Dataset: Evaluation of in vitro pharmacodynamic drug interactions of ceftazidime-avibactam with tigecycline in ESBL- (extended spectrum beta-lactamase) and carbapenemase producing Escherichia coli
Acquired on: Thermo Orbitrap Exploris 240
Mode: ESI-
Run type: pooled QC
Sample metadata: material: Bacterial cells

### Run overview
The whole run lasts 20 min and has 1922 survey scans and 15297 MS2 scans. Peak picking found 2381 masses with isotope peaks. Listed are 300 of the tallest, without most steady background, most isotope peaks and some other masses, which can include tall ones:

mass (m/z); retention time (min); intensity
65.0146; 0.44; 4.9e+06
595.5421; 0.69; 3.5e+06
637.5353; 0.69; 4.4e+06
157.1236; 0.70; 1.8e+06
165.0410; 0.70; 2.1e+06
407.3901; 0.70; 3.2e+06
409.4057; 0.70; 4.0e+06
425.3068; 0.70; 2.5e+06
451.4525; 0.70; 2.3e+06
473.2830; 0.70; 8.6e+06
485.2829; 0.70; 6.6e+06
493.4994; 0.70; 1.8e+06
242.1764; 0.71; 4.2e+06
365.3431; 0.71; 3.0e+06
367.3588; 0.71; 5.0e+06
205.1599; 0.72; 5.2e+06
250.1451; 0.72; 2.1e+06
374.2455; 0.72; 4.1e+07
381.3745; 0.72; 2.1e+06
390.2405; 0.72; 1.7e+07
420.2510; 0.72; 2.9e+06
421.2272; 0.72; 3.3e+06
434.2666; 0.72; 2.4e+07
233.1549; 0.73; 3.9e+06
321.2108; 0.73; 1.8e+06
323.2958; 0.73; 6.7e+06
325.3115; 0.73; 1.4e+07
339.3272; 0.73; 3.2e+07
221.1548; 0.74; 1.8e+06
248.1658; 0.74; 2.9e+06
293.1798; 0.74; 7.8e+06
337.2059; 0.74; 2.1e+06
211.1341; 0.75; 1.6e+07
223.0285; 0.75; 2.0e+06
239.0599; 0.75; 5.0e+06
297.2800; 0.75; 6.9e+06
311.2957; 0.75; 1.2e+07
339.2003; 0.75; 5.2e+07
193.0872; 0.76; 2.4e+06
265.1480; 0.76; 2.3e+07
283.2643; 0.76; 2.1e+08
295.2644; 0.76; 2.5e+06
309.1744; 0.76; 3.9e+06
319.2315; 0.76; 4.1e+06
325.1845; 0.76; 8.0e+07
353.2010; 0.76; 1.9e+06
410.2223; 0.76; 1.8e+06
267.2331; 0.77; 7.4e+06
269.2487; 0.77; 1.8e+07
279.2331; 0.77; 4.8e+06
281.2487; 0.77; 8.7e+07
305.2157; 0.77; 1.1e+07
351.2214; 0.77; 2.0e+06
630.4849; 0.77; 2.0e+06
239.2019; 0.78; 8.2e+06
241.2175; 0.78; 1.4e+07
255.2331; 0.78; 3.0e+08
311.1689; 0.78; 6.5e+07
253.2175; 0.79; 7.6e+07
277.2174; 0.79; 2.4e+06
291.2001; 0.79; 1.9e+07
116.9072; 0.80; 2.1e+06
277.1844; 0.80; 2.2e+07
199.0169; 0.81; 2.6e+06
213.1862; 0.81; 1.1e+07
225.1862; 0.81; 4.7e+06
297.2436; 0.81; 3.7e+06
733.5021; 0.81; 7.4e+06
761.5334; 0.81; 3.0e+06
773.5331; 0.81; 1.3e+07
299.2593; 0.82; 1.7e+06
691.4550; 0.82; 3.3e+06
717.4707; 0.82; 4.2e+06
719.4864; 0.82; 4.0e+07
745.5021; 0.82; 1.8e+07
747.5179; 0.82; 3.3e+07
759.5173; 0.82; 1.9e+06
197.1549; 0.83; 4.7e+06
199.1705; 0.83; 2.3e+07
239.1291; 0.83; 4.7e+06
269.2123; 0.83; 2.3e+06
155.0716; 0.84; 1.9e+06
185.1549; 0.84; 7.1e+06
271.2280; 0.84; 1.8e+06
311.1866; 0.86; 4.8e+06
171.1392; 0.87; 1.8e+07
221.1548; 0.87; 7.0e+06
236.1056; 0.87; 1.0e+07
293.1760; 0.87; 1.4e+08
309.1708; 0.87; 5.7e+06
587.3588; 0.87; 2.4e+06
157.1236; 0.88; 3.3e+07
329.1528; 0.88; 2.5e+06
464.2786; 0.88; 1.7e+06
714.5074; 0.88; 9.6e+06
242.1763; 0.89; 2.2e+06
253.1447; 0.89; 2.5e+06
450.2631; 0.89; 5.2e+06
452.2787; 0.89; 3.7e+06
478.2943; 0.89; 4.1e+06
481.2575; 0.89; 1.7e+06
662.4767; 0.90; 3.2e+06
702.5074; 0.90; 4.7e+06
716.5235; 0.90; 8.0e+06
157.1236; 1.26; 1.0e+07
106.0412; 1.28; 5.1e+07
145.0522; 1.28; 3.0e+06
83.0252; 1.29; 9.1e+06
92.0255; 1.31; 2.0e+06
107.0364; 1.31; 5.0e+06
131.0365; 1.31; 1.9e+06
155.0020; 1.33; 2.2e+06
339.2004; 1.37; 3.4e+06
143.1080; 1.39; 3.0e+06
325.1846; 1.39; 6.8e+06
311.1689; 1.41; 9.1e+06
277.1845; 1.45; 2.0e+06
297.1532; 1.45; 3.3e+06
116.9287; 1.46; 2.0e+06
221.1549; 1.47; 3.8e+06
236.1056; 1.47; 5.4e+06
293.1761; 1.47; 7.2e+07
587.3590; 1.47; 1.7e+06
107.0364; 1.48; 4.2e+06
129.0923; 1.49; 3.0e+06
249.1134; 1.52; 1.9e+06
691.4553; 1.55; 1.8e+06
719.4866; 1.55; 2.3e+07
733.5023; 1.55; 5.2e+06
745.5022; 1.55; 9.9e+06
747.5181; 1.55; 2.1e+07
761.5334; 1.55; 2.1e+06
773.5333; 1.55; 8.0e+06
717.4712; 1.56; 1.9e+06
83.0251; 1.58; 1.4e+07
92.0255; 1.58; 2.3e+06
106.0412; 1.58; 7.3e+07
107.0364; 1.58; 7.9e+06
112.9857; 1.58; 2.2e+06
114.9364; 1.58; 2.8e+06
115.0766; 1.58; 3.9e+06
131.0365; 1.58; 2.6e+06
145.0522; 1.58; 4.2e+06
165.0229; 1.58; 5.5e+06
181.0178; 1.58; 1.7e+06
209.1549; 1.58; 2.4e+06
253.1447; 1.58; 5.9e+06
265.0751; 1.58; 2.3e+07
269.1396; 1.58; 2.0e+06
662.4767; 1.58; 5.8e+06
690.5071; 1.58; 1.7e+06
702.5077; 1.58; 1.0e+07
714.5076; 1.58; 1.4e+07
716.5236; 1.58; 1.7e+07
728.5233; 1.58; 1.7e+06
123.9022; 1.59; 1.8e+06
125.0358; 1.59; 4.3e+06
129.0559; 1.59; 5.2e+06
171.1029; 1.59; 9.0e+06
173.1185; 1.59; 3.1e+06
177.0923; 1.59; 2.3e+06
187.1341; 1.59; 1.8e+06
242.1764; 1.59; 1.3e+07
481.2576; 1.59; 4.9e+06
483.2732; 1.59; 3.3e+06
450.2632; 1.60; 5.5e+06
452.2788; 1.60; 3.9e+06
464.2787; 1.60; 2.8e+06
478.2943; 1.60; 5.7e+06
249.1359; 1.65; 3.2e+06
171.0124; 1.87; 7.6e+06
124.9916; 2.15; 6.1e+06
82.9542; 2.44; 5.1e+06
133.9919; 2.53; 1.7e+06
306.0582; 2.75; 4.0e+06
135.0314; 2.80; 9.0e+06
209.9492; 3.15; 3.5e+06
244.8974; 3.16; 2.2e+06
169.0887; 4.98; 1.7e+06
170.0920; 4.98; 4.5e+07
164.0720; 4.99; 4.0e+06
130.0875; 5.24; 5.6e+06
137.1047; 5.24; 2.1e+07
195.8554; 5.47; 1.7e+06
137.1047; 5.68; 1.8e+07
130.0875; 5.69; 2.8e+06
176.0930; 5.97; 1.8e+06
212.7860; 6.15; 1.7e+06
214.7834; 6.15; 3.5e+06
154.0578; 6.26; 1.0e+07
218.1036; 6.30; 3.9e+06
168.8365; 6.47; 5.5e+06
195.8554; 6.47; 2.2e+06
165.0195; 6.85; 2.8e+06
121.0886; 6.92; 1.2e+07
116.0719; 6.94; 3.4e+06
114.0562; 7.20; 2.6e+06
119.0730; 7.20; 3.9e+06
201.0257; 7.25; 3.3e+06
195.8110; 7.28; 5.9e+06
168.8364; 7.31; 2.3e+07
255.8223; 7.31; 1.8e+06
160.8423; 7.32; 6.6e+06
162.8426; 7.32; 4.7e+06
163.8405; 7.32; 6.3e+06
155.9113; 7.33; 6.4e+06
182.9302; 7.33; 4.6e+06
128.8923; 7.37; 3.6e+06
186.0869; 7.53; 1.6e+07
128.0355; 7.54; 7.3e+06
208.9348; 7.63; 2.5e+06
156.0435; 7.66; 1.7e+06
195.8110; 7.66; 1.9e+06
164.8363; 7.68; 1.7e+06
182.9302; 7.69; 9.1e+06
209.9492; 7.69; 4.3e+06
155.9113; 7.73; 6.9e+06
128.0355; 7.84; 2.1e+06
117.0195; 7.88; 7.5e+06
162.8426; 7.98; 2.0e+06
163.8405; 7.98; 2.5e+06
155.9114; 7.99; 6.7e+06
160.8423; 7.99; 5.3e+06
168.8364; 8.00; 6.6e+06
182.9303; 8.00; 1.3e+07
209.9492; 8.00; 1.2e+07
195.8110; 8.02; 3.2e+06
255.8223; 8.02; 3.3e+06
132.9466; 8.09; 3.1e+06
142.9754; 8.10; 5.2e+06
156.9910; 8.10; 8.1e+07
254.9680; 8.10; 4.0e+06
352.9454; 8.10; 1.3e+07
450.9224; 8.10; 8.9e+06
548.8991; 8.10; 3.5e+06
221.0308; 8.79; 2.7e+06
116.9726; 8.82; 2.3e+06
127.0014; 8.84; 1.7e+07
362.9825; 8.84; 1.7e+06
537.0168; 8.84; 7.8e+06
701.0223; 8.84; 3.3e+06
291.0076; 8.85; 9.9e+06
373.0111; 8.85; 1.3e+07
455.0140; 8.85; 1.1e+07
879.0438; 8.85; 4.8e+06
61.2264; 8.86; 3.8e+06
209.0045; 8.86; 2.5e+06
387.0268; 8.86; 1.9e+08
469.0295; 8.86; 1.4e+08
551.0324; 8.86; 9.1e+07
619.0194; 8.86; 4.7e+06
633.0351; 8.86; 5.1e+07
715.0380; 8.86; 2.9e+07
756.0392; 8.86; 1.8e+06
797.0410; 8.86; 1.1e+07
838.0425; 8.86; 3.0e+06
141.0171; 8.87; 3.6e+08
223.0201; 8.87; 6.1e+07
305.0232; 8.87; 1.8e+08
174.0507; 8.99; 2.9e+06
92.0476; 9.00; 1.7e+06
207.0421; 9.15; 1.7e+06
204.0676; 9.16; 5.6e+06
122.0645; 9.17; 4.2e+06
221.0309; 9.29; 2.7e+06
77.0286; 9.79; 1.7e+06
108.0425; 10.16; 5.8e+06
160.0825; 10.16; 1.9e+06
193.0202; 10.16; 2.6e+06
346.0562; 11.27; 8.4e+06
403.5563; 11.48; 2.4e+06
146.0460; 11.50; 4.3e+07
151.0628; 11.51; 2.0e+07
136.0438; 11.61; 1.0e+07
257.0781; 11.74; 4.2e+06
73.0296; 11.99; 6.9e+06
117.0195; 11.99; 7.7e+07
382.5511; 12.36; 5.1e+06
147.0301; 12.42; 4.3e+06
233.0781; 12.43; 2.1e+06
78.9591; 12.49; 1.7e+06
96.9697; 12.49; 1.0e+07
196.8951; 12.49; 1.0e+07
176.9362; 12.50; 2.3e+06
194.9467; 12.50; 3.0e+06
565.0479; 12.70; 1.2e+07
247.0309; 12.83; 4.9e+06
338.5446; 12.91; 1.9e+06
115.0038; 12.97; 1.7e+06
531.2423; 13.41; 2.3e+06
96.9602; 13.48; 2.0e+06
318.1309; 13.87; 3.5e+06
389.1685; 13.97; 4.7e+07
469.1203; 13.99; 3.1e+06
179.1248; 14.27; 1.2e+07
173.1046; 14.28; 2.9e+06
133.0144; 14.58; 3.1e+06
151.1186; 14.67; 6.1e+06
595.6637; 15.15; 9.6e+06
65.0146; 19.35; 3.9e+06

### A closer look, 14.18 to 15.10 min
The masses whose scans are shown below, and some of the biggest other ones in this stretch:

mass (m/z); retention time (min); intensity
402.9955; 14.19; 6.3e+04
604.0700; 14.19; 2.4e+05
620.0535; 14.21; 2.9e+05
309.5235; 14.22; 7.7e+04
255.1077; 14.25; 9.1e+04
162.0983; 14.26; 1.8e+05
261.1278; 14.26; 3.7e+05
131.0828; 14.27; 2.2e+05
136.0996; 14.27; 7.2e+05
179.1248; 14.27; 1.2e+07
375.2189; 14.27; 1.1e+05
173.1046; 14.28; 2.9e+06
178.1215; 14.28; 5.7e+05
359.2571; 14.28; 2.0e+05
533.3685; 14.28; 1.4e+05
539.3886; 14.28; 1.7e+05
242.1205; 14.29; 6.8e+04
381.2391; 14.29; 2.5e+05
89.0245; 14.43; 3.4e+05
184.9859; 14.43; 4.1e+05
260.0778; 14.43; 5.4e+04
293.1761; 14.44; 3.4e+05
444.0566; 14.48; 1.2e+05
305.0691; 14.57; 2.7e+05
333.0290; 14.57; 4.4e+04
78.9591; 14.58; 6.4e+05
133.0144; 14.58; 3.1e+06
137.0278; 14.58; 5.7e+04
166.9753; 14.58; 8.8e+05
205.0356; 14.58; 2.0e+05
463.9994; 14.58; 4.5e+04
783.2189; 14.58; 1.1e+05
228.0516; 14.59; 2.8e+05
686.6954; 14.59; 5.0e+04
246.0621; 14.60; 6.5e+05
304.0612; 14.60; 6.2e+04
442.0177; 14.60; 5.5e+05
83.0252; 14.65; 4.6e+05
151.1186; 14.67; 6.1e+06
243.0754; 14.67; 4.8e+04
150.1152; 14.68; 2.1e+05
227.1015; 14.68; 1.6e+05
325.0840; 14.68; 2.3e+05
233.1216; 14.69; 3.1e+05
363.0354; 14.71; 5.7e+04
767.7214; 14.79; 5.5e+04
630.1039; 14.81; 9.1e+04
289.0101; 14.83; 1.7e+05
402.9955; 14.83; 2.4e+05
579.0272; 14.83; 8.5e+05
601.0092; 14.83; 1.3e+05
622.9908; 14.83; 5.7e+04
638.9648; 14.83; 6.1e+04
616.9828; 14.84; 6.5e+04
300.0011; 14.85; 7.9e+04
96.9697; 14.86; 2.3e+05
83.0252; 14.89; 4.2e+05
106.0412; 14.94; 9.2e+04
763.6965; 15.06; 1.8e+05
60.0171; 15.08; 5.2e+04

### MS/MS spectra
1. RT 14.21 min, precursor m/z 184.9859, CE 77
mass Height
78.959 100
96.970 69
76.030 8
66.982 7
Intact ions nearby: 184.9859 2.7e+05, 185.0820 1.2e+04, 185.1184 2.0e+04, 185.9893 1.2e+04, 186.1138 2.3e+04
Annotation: Likely formula C3H7O7P ([M-H]-, ion C3H6O7P-).
Annotated peaks: 78.959 O3P-; 96.970 H2O4P-
Structure candidates for C3H7O7P [M-H]-, most likely first: 3-phosphoglyceric acid, O=C(O)C(O)COP(=O)(O)O 0.11; 2-phosphoglyceric acid, O=C(O)C(CO)OP(=O)(O)O 0.11; not listed 0.78

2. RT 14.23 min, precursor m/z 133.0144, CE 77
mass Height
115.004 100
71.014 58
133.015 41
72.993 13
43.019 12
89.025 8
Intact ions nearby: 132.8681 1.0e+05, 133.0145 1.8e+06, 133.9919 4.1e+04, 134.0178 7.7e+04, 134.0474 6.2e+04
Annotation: Neutral formula C4H6O5 ([M-H]-); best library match Malic acid, SMILES O=C(O)CC(O)C(=O)O. Belongs to Organic acids and derivatives / Hydroxy acids and derivatives.
Annotated peaks: 43.019 C2H3O-; 71.014 C3H3O2-; 72.993 C2HO3-; 89.025 C3H5O3-; 115.004 C4H3O4-; 133.015 C4H5O5- precursor

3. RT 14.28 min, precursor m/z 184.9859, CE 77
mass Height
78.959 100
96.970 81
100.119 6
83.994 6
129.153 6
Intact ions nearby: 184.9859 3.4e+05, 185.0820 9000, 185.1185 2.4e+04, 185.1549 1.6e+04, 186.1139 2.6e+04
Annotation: Likely formula C3H7O7P ([M-H]-, ion C3H6O7P-).
Annotated peaks: 78.959 O3P-; 96.970 H2O4P-
Structure candidates for C3H7O7P [M-H]-, most likely first: 3-phosphoglyceric acid, O=C(O)C(O)COP(=O)(O)O 0.14; 2-phosphoglyceric acid, O=C(O)C(CO)OP(=O)(O)O 0.09; not listed 0.77

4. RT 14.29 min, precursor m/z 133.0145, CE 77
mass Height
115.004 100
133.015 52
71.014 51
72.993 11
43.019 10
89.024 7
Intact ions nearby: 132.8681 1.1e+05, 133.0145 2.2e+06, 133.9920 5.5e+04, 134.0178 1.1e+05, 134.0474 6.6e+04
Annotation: Malic acid, C4H6O5, [M-H]-, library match (level 2). SMILES O=C(O)CC(O)C(=O)O. Class: Organic acids and derivatives / Hydroxy acids and derivatives.
Annotated peaks: 43.019 C2H3O-; 71.014 C3H3O2-; 72.993 C2HO3-; 89.024 C3H5O3-; 115.004 C4H3O4-; 133.015 C4H5O5- precursor

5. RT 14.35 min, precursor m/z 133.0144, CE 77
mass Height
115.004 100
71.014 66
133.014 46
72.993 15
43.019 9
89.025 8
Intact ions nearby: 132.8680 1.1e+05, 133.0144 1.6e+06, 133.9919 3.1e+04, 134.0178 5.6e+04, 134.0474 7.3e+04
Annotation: Putatively Malic acid (C4H6O5, [M-H]-): O=C(O)CC(O)C(=O)O. Compound class: Hydroxy acids and derivatives.
Annotated peaks: 43.019 C2H3O-; 71.014 C3H3O2-; 72.993 C2HO3-; 89.025 C3H5O3-; 115.004 C4H3O4-; 133.014 C4H5O5- precursor

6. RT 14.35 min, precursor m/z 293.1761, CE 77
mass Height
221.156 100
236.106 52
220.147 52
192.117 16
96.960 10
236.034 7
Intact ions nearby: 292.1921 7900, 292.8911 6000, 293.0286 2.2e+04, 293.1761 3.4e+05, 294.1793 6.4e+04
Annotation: Level 4: C17H25O4-.
Annotated peaks: 220.147 C14H20O2-•; 221.156 C14H21O2-; 236.106 C13H16O4-•

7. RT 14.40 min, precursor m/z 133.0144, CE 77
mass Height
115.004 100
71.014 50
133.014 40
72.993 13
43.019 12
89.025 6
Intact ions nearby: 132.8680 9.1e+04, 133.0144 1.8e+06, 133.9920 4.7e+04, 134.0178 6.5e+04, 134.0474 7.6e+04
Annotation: [M-H]-, C4H6O5, O=C(O)CC(O)C(=O)O, Malic acid [level 2]. Belongs to Organic acids and derivatives / Hydroxy acids and derivatives.
Annotated peaks: 43.019 C2H3O-; 71.014 C3H3O2-; 72.993 C2HO3-; 89.025 C3H5O3-; 115.004 C4H3O4-; 133.014 C4H5O5- precursor

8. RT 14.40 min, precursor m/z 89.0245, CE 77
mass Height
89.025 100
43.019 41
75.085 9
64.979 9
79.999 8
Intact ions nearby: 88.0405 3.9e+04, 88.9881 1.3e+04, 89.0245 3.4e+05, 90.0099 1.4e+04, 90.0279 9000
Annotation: Composition C3H5O3-; not identified further.
Annotated peaks: 43.019 C2H3O-; 89.025 C3H5O3- precursor

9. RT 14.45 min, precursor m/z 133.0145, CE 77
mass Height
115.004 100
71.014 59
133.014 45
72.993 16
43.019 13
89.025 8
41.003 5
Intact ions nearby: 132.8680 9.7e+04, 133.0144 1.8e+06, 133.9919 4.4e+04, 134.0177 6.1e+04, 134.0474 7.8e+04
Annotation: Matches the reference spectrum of Malic acid. Formula C4H6O5, ion [M-H]-, structure C(=O)(O)C(O)CC(=O)O. Belongs to Organic acids and derivatives / Hydroxy acids and derivatives.
Annotated peaks: 41.003 C2HO-; 43.019 C2H3O-; 71.014 C3H3O2-; 72.993 C2HO3-; 89.025 C3H5O3-; 115.004 C4H3O4-; 133.014 C4H5O5- precursor

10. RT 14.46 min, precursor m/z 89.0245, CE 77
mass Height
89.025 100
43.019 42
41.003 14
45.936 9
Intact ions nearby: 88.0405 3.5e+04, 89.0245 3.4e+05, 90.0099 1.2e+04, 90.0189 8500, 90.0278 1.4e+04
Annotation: Composition C3H5O3-; not identified further.
Annotated peaks: 41.003 C2HO-; 43.019 C2H3O-; 89.025 C3H5O3- precursor

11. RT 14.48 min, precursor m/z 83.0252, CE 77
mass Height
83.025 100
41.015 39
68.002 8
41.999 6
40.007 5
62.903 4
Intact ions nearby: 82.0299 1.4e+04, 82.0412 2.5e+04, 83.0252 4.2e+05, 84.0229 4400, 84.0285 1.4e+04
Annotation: Likely formula C3H4N2O ([M-H]-, ion C3H3N2O-).
Annotated peaks: 41.999 CNO-; 68.002 C2N2O-•; 83.025 C3H3N2O- precursor
Structure candidates for C3H4N2O [M-H]-, most likely first: N-cyanoacetamide, CC(=O)NC#N 0.43; not listed 0.57

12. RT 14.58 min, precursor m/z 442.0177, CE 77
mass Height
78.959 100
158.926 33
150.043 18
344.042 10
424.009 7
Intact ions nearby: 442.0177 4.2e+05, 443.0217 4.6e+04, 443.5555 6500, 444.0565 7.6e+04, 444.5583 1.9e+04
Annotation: Level 2: Guanosine diphosphate | C10H15N5O11P2 | [M-H]- | Nc1nc(=O)c2ncn(C3OC(COP(=O)(O)OP(=O)(O)O)C(O)C3O)c2[nH]1. Belongs to Nucleosides, nucleotides, and analogues / Purine nucleotides.
Annotated peaks: 78.959 O3P- metaphosphate; 150.043 C5H4N5O- from *n1cnc2c(=O)nc(N)[nH]c21

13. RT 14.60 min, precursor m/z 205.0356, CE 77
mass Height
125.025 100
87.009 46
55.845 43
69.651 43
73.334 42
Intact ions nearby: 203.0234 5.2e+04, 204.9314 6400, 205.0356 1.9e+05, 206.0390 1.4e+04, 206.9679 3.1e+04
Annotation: Likely formula C7H10O7 ([M-H]-, ion C7H9O7-).
Annotated peaks: 87.009 C3H3O3-; 125.025 C6H5O3-
Structure candidates for C7H10O7 [M-H]-, most likely first: 2-methylisocitrate, CC(O)(C(=O)O)C(CC(=O)O)C(=O)O 0.13; 2-methylcitrate, CC(C(=O)O)C(O)(CC(=O)O)C(=O)O 0.09; Homocitric acid, O=C(O)CCC(O)(CC(=O)O)C(=O)O 0.07; not listed 0.71

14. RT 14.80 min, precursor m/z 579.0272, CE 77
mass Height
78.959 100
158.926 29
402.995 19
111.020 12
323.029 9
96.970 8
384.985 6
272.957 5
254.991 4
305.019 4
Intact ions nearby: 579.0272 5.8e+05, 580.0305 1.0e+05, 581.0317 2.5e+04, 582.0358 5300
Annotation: [M-H]- of Uridine 5'-diphosphoglucuronic acid (C15H22N2O18P2); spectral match. O=C(O)C1OC(OP(=O)(O)OP(=O)(O)OCC2OC(n3ccc(O)nc3=O)C(O)C2O)C(O)C(O)C1O Regioisomers cannot be ruled out by MS2. (Nucleosides, nucleotides, and analogues / Pyrimidine nucleotides).
Annotated peaks: 78.959 O3P-; 96.970 H2O4P-; 111.020 C4H3N2O2-; 254.991 C6H8O9P-; 272.957 C5H7O9P2-; 323.029 C9H12N2O9P-; 384.985 C9H11N2O11P2-; 402.995 C9H13N2O12P2-

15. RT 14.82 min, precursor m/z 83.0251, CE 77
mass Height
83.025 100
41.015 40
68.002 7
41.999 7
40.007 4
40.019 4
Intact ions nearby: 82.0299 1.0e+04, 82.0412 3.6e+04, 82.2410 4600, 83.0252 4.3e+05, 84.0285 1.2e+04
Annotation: Likely formula C3H4N2O ([M-H]-, ion C3H3N2O-).
Annotated peaks: 40.019 C2H2N-; 41.999 CNO-; 68.002 C2N2O-•; 83.025 C3H3N2O- precursor
Structure candidates for C3H4N2O [M-H]-, most likely first: N-cyanoacetamide, CC(=O)NC#N 0.43; not listed 0.57

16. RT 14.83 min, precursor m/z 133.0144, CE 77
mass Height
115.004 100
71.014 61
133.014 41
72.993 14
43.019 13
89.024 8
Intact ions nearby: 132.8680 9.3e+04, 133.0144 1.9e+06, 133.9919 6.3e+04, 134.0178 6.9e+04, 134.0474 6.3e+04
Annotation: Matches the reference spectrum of Malic acid. Formula C4H6O5, ion [M-H]-, structure O=C(O)CC(O)C(=O)O. Belongs to Organic acids and derivatives > Hydroxy acids and derivatives.
Annotated peaks: 43.019 C2H3O-; 71.014 C3H3O2-; 72.993 C2HO3-; 89.024 C3H5O3-; 115.004 C4H3O4-; 133.014 C4H5O5- precursor

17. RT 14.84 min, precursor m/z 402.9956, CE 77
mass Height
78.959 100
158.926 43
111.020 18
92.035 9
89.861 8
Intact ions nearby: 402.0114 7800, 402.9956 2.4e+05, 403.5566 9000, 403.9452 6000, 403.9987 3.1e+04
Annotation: Appears at about the same time as scan 14, whose fragments include this mass, so it may be a piece broken off in the ion source. Without that clue: Uridine 5'-diphosphate, O=c1ccn(C2OC(COP(=O)(O)OP(=O)(O)O)C(O)C2O)c(=O)[nH]1 or a close isomer (C9H14N2O12P2, [M-H]-). Class: Pyrimidine nucleotides.
Annotated peaks: 78.959 O3P-; 92.035 C2H6NO3-; 111.020 C4H3N2O2-
Structure candidates for C9H14N2O12P2 [M-H]-, most likely first: Uridine 5'-diphosphate, O=c1ccn(C2OC(COP(=O)(O)OP(=O)(O)O)C(O)C2O)c(=O)[nH]1 0.44; not listed 0.56

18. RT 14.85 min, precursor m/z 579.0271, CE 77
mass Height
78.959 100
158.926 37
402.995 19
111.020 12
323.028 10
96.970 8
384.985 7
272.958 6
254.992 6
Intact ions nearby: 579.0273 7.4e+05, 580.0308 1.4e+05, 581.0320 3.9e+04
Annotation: [M-H]- of Uridine 5'-diphosphoglucuronic acid (C15H22N2O18P2); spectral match. O=C(O)C1OC(OP(=O)(O)OP(=O)(O)OCC2OC(n3ccc(O)nc3=O)C(O)C2O)C(O)C(O)C1O Stereochemistry is not determined. (Nucleosides, nucleotides, and analogues / Pyrimidine nucleotides).
Annotated peaks: 78.959 O3P-; 96.970 H2O4P-; 111.020 C4H3N2O2-; 254.992 C6H8O9P-; 272.958 C5H7O9P2-; 323.028 C9H12N2O9P-; 402.995 C9H13N2O12P2-

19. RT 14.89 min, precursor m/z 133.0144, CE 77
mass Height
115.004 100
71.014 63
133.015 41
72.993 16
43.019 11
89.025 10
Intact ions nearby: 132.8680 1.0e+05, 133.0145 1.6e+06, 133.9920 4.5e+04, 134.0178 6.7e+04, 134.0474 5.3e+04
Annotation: [M-H]-, C4H6O5, O=C(O)CC(O)C(=O)O, Malic acid [level 2]. Belongs to Hydroxy acids and derivatives.
Annotated peaks: 43.019 C2H3O-; 71.014 C3H3O2-; 72.993 C2HO3-; 89.025 C3H5O3-; 115.004 C4H3O4-; 133.015 C4H5O5- precursor

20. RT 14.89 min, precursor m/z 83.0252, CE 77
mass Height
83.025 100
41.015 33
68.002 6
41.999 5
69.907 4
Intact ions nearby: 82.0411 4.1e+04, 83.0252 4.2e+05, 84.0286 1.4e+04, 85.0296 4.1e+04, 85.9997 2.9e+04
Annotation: Likely formula C3H4N2O ([M-H]-, ion C3H3N2O-).
Annotated peaks: 41.999 CNO-; 68.002 C2N2O-•; 83.025 C3H3N2O- precursor
Structure candidates for C3H4N2O [M-H]-, most likely first: N-cyanoacetamide, CC(=O)NC#N 0.37; not listed 0.63

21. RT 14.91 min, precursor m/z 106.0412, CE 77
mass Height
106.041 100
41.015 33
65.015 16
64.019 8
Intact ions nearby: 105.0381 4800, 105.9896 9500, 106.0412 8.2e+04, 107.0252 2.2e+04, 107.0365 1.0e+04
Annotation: Composition C5H4N3-; not identified further.
Annotated peaks: 64.019 C4H2N-; 65.015 C3HN2-; 106.041 C5H4N3- precursor

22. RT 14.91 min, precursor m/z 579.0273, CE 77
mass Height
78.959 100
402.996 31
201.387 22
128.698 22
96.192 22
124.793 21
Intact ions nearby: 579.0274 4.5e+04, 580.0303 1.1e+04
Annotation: Likely Uridine 5'-diphosphoglucuronic acid, O=C(O)C1OC(OP(=O)(O)OP(=O)(O)OCC2OC(n3ccc(=O)[nH]c3=O)C(O)C2O)C(O)C(O)C1O or a close isomer (C15H22N2O18P2, [M-H]-). Class: Pyrimidine nucleotides. A better scan would help confirm this.
Annotated peaks: 78.959 O3P-; 402.996 C9H13N2O12P2-
Structure candidates for C15H22N2O18P2 [M-H]-, most likely first: Uridine 5'-diphosphoglucuronic acid, O=C(O)C1OC(OP(=O)(O)OP(=O)(O)OCC2OC(n3ccc(=O)[nH]c3=O)C(O)C2O)C(O)C(O)C1O 0.37; O=C(O)C1OC(OC2C(COP(=O)(O)OP(=O)(O)O)OC(n3ccc(=O)[nH]c3=O)C2O)C(O)C(O)C1O 0.05; O=C(O)C1OC(O)C(OP(=O)(O)OP(=O)(O)OCC2OC(n3ccc(=O)[nH]c3=O)C(O)C2O)C(O)C1O 0.04; not listed 0.54

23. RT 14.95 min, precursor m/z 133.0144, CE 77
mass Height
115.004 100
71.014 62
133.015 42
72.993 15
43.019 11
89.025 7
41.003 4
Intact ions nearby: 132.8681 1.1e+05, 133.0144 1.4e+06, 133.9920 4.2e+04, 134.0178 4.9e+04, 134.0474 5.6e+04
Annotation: C4H6O5, seen as [M-H]-. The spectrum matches Malic acid, O=C(O)CC(O)C(=O)O (MSI level 2). (Hydroxy acids and derivatives).
Annotated peaks: 41.003 C2HO-; 43.019 C2H3O-; 71.014 C3H3O2-; 72.993 C2HO3-; 89.025 C3H5O3-; 115.004 C4H3O4-; 133.015 C4H5O5- precursor

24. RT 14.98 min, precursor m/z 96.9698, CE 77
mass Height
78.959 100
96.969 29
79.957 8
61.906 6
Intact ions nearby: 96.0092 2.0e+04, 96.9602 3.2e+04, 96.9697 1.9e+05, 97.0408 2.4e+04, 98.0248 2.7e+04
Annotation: Composition H2O4P-; not identified further. May be an in-source fragment.
Annotated peaks: 78.959 O3P-; 96.969 H2O4P- precursor

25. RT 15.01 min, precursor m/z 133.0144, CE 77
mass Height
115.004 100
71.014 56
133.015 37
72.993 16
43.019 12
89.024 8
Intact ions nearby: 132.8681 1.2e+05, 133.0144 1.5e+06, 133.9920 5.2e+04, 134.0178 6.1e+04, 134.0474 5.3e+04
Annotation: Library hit: Malic acid; C4H6O5; [M-H]-; O=C(O)CC(O)C(=O)O. Class: Hydroxy acids and derivatives.
Annotated peaks: 43.019 C2H3O-; 71.014 C3H3O2-; 72.993 C2HO3-; 89.024 C3H5O3-; 115.004 C4H3O4-; 133.015 C4H5O5- precursor

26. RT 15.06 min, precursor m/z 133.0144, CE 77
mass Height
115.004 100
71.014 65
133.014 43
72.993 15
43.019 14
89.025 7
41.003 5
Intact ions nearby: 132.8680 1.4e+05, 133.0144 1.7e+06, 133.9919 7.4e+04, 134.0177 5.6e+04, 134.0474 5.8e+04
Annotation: [M-H]- of Malic acid (C4H6O5); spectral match. O=C(O)CC(O)C(=O)O. Belongs to Hydroxy acids and derivatives.
Annotated peaks: 41.003 C2HO-; 43.019 C2H3O-; 71.014 C3H3O2-; 72.993 C2HO3-; 89.025 C3H5O3-; 115.004 C4H3O4-; 133.014 C4H5O5- precursor

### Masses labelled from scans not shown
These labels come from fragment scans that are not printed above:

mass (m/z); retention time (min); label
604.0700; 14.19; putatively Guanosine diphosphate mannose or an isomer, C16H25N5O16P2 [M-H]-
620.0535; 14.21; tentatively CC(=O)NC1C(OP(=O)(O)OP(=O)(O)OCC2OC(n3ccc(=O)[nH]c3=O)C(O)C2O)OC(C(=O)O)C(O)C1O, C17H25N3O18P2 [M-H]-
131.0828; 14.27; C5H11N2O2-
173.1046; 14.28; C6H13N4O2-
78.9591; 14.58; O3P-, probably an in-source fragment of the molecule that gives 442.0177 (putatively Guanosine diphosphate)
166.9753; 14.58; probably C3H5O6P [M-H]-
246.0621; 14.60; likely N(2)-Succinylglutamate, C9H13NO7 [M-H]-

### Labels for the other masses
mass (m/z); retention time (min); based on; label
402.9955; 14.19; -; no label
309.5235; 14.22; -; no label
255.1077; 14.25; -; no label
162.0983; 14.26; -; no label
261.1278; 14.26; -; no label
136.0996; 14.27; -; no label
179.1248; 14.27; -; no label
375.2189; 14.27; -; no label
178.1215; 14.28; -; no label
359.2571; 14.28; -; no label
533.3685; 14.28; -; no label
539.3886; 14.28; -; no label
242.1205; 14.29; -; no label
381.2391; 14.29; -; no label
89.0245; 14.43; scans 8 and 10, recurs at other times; C3H5O3- (perhaps background, or a peak's tail)
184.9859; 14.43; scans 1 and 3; probably C3H7O7P [M-H]-
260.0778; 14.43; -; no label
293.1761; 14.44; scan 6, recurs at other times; C17H25O4- (perhaps background, or a peak's tail)
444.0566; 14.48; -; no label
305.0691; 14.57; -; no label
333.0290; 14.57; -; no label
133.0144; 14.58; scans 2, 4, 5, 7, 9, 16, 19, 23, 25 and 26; putatively Malic acid, C4H6O5 [M-H]-
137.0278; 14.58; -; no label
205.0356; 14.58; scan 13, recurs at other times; probably C7H10O7 [M-H]- (perhaps background, or a peak's tail)
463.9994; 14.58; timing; probably [M+Na-2H]- of the molecule that gives 442.0177 (putatively Guanosine diphosphate)
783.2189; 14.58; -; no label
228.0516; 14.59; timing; probably [M-H-H2O]- of the molecule that gives 246.0621 (likely N(2)-Succinylglutamate)
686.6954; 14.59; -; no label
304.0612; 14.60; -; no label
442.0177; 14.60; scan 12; putatively Guanosine diphosphate, C10H15N5O11P2 [M-H]-
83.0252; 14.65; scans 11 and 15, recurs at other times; probably C3H4N2O [M-H]- (perhaps background, or a peak's tail)
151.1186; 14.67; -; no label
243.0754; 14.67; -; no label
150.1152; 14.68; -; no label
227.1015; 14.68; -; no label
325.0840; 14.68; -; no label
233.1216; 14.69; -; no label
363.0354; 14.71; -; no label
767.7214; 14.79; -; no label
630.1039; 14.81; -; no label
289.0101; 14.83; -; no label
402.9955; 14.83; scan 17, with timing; Uridine 5'-diphosphate or an isomer, C9H14N2O12P2 [M-H]-, though it may just be an in-source fragment of the molecule that gives 579.0272 (putatively Uridine 5'-diphosphoglucuronic acid or an isomer)
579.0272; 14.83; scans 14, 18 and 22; putatively Uridine 5'-diphosphoglucuronic acid or an isomer, C15H22N2O18P2 [M-H]-
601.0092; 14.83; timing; probably [M+Na-2H]- of the molecule that gives 579.0272 (putatively Uridine 5'-diphosphoglucuronic acid or an isomer)
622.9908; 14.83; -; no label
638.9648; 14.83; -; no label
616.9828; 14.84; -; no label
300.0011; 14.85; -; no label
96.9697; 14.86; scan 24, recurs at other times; probably H2O4P- (perhaps background, or a peak's tail)
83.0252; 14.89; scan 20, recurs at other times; probably C3H4N2O [M-H]- (perhaps background, or a peak's tail)
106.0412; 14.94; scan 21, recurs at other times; C5H4N3- (perhaps background, or a peak's tail)
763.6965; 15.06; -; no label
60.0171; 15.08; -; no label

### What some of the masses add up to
- At 14.60 min, 3 masses probably come from one molecule, putatively Guanosine diphosphate (C10H15N5O11P2): 442.0177 [M-H]-, 463.9994 [M+Na-2H]- and 78.9591 fragment.
- At 14.60 min, 2 masses probably come from one molecule, likely N(2)-Succinylglutamate (C9H13NO7): 246.0621 [M-H]- and 228.0516 [M-H-H2O]-.
- At 14.83 min, 2 masses probably come from one molecule, putatively Uridine 5'-diphosphoglucuronic acid or an isomer (C15H22N2O18P2): 579.0272 [M-H]- and 601.0092 [M+Na-2H]-.